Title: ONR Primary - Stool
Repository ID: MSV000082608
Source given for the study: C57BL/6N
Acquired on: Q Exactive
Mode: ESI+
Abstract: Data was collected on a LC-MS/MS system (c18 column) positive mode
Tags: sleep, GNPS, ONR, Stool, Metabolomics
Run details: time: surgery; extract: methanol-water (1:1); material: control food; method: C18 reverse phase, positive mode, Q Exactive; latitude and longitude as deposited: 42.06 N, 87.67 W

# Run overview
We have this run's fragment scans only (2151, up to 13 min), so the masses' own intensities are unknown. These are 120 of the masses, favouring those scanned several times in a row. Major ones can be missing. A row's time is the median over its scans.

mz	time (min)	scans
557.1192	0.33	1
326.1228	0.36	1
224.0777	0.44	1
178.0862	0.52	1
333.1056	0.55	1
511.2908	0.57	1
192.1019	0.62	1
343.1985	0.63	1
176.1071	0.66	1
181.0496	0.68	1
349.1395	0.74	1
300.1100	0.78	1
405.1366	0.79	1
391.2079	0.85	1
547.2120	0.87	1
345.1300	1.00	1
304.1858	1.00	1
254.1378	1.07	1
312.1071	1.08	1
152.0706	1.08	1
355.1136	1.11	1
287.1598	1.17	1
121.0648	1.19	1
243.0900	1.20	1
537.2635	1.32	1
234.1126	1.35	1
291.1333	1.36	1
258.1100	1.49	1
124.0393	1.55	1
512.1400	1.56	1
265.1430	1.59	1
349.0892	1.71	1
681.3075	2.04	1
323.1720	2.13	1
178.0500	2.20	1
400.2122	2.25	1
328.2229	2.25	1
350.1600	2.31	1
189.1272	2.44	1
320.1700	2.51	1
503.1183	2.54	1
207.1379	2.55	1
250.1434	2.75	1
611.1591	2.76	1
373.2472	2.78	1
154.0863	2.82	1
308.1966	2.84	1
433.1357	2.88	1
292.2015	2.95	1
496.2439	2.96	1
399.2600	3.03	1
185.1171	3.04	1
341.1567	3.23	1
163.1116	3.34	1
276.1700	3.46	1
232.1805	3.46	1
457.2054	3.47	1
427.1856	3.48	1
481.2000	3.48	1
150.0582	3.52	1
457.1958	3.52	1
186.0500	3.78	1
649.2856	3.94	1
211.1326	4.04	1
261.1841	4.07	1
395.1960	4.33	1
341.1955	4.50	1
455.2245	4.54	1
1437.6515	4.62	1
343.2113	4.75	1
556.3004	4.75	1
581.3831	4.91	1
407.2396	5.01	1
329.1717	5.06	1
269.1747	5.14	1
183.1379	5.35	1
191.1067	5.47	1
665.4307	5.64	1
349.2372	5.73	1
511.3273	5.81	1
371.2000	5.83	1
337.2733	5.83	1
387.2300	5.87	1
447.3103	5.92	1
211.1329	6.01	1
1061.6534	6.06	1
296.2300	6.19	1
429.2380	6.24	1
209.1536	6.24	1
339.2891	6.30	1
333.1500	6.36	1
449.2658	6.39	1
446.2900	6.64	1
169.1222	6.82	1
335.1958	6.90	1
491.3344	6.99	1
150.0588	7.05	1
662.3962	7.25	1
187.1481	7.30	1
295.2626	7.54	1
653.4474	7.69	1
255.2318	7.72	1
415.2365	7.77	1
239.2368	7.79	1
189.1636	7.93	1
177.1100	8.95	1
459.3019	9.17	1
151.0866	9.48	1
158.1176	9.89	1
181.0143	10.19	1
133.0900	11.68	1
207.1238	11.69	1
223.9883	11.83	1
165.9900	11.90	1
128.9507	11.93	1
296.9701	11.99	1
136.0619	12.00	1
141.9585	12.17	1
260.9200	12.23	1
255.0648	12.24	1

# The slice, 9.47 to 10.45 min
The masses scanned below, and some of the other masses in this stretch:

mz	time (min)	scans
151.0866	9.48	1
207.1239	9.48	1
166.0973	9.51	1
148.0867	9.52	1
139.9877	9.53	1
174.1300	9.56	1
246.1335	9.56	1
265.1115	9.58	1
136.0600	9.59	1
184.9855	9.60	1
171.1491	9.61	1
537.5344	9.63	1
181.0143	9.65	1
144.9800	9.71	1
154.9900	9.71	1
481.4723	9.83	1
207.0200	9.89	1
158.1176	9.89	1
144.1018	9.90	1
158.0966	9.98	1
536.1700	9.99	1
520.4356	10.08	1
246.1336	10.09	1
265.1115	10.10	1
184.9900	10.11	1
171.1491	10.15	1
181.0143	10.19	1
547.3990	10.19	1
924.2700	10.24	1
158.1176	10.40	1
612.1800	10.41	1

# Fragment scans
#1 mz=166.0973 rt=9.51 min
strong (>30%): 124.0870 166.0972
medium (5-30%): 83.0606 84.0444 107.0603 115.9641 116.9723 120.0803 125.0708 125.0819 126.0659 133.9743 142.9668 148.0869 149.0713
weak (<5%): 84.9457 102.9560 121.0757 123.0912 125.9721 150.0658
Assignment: Ion C8H12N3O+, likely [M+H]+ of C8H11N3O; structure open. Confidence 0.82.
Annotated peaks:
- 166.0972 C8H12N3O+ precursor
- 150.0658 C7H8N3O+ loss of CH4
- 149.0713 C8H9N2O+ loss of NH3
- 148.0869 C8H10N3+ loss of H2O
- 126.0659 C5H8N3O+ loss of C3H4
- 125.0708 C6H9N2O+ loss of C2H3N
- 124.0870 C6H10N3+ loss of C2H2O
- 123.0912 C7H11N2+ loss of HNCO
- 107.0603 C6H7N2+ loss of C2H5NO
- 84.0444 C4H6NO+ loss of C4H6N2
- 83.0606 C4H7N2+ loss of C4H5NO
Ranked candidates for C8H11N3O [M+H]+:
- N-(2,5-dimethylpyrimidin-4-yl)acetamide, CC(=O)Nc1nc(C)ncc1C (in silico): 0.09
- CC(=O)Nc1cnc(C)nc1C (in silico): 0.04
- CC(=O)Nc1nc(C)cnc1C (in silico): 0.04
- other: 0.83

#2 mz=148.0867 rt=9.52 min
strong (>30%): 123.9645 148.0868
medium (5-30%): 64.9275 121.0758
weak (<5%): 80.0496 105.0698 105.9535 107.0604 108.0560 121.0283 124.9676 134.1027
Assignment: Ion C8H10N3+, likely [M+H]+ of C8H9N3; structure open.

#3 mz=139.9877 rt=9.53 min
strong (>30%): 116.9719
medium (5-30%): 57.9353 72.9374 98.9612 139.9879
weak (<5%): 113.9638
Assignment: Reads as inorganic or metal-containing ion. Confidence 0.80.

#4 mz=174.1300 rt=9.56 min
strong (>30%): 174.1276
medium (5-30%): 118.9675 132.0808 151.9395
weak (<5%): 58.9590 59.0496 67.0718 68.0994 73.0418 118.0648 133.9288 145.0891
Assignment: No annotation.

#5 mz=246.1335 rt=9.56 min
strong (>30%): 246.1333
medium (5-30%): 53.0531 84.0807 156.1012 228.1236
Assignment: Ion formula probably C11H20NO5+. This scan alone may not settle the call. Confidence 0.69.
Annotated peaks:
- 246.1333 C11H20NO5+ precursor
- 228.1236 C11H18NO4+ loss of H2O
- 156.1012 C8H14NO2+ loss of C3H6O3
- 84.0807 C5H10N+

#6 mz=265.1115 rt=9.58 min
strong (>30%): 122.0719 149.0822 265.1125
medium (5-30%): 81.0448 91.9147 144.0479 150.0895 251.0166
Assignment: [M]+ of C12H17N4OS, probably Thiamine, Cc1ncc(C[n+]2csc(CCO)c2C)c(N)n1. Confidence 0.80. Class: Diazines.
Annotated peaks:
- 265.1125 C12H17N4OS+ precursor
- 149.0822 C7H9N4+
- 144.0479 C6H10NOS+
- 122.0719 C6H8N3+
- 81.0448 C4H5N2+
Ranked candidates:
- Thiamine, Cc1ncc(C[n+]2csc(CCO)c2C)c(N)n1 as [M]+: 0.80
- Cc1nc(N)cc(C[n+]2csc(CCO)c2C)n1 as [M]+: 0.07
- CC1=C(CCO)SC2Nc3nc(C)ncc3CN12 as [M+H]+: 0.04
- other: 0.09

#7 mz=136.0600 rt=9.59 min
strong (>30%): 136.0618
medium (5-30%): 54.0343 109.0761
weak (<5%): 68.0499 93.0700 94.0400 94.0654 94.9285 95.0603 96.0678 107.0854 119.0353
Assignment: By mass alone: 119.0353 C5H3N4+, 94.0400 C4H4N3+, 68.0499 C4H6N+.

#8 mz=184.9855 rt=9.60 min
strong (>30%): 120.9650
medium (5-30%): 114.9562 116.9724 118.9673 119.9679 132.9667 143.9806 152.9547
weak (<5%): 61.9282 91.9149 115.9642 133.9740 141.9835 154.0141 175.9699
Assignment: Reads as inorganic or metal-containing ion. Confidence 0.80.

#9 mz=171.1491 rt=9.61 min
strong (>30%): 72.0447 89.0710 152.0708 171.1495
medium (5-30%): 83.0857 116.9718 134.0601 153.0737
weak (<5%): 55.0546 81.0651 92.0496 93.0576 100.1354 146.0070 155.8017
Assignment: Tentatively 3-Cyclohexyl-1,1-dimethylurea, CN(C)C(=O)NC1CCCCC1 (C9H18N2O, [M+H]+). Confidence 0.68.
Annotated peaks:
- 171.1495 C9H19N2O+ precursor
- 89.0710 C3H9N2O+ loss of C6H10
- 83.0857 C6H11+ loss of C3H8N2O
- 72.0447 C3H6NO+ loss of C6H13N
Ranked candidates for C9H18N2O [M+H]+:
- 3-Cyclohexyl-1,1-dimethylurea, CN(C)C(=O)NC1CCCCC1: 0.68
- other: 0.32

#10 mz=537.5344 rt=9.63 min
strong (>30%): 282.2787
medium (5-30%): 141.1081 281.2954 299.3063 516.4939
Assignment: [M+H]+ of C34H68N2O2; probably N-[2-(hexadecanoylamino)ethyl]hexadecanamide, CCCCCCCCCCCCCCCC(=O)NCCNC(=O)CCCCCCCCCCCCCCC or a near isomer. Confidence 0.72. Class: Fatty Acyls.
Annotated peaks:
- 299.3063 C18H39N2O+
- 282.2787 C18H36NO+
- 281.2954 C18H37N2+

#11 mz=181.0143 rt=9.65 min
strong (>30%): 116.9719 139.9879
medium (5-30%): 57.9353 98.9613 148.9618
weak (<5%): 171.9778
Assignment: Reads as inorganic or metal-containing ion. Confidence 0.80.

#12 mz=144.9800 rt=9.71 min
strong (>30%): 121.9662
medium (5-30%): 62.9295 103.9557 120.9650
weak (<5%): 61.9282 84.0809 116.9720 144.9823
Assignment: Reads as inorganic or metal-containing ion. Confidence 0.80.

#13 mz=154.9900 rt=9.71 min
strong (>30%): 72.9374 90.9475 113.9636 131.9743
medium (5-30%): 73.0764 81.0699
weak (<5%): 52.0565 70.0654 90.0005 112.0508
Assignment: Reads as inorganic or metal-containing ion. Confidence 0.80.

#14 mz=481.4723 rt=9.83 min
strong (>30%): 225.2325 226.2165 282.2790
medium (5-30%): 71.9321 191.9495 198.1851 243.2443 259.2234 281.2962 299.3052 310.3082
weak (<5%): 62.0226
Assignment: Ion C30H61N2O2+, likely [M+H]+ of C30H60N2O2; structure open. Confidence 0.95.
Annotated peaks:
- 299.3052 C18H39N2O+
- 282.2790 C18H36NO+
- 226.2165 C14H28NO+
- 225.2325 C14H29N2+
- 198.1851 C12H24NO+
Ranked candidates for C30H60N2O2 [M+H]+:
- CCCCCCCCCCCCCCCC(=O)NCCNC(=O)CCCCCCCCCCC (in silico): 0.18
- other: 0.82

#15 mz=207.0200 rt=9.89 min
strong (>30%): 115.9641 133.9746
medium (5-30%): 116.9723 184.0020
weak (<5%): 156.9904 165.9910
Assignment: Reads as inorganic or metal-containing ion. This scan alone may not settle the call. Confidence 0.78.

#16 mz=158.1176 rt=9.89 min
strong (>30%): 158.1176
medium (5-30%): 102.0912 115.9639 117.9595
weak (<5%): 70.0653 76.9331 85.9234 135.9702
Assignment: Ion formula probably C8H16NO2+.

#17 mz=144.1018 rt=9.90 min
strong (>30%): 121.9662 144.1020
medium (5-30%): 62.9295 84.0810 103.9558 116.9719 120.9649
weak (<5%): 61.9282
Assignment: Ion formula probably C7H14NO2+.

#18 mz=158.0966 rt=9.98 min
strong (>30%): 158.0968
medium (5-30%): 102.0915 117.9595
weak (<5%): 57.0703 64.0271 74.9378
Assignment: Reads as inorganic or metal-containing ion. This scan alone may not settle the call. Confidence 0.78.

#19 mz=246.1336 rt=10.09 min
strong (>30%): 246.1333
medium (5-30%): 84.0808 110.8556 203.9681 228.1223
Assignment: Ion C11H20NO5+, likely [M+H]+ of C11H19NO5; structure open. Confidence 0.80.
Annotated peaks:
- 246.1333 C11H20NO5+ precursor
- 228.1223 C11H18NO4+ loss of H2O
- 84.0808 C5H10N+

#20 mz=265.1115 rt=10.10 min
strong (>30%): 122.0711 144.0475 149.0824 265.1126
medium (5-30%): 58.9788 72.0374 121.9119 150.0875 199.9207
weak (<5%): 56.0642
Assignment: [M]+ of C12H17N4OS, probably Thiamine, Cc1ncc(C[n+]2csc(CCO)c2C)c(N)n1. Confidence 0.78. Class: Diazines.
Annotated peaks:
- 265.1126 C12H17N4OS+ precursor
- 149.0824 C7H9N4+
- 144.0475 C6H10NOS+
- 122.0711 C6H8N3+
Ranked candidates:
- Thiamine, Cc1ncc(C[n+]2csc(CCO)c2C)c(N)n1 as [M]+: 0.78
- Cc1nc(N)cc(C[n+]2csc(CCO)c2C)n1 as [M]+: 0.07
- CC1=C(CCO)SC2Nc3nc(C)ncc3CN12 as [M+H]+: 0.04
- other: 0.11

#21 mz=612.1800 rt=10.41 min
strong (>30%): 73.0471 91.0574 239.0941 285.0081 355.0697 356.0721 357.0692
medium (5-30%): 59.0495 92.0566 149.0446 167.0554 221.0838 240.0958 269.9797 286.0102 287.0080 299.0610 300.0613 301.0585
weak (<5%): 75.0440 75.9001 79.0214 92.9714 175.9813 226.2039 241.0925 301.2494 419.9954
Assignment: By mass alone: 149.0446 C5H9O5+, 59.0495 C3H7O+.

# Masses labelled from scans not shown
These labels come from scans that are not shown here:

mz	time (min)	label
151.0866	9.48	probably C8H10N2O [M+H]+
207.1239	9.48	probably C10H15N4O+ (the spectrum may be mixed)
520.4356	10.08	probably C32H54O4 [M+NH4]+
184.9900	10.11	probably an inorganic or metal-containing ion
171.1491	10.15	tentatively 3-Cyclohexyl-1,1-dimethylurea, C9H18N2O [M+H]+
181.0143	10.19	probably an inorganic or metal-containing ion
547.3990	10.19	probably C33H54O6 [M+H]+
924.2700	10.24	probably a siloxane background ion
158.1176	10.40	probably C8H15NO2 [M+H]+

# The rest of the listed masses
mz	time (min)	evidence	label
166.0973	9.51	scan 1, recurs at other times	probably C8H11N3O [M+H]+ (perhaps background, or a peak's tail)
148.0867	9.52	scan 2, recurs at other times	probably C8H9N3 [M+H]+ (perhaps background, or a peak's tail)
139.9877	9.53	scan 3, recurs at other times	probably an inorganic or metal-containing ion (perhaps background, or a peak's tail)
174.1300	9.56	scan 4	unknown
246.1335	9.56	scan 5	tentatively C11H20NO5+
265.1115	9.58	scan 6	likely Thiamine, C12H17N4OS [M]+
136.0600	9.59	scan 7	unknown
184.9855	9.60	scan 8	probably an inorganic or metal-containing ion
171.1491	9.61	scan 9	tentatively 3-Cyclohexyl-1,1-dimethylurea, C9H18N2O [M+H]+
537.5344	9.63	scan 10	likely N-[2-(hexadecanoylamino)ethyl]hexadecanamide or an isomer, C34H68N2O2 [M+H]+, usually a lab contaminant
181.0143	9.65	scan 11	probably an inorganic or metal-containing ion
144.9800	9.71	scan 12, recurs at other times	probably an inorganic or metal-containing ion (perhaps background, or a peak's tail)
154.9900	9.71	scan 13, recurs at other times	probably an inorganic or metal-containing ion (perhaps background, or a peak's tail)
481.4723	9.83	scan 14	probably C30H60N2O2 [M+H]+
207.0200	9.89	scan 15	probably an inorganic or metal-containing ion
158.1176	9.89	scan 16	tentatively C8H16NO2+
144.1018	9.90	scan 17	tentatively C7H14NO2+
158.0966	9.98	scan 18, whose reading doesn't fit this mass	unknown
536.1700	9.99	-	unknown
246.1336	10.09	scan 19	probably C11H19NO5 [M+H]+
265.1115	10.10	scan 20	likely Thiamine, C12H17N4OS [M]+
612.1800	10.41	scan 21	unknown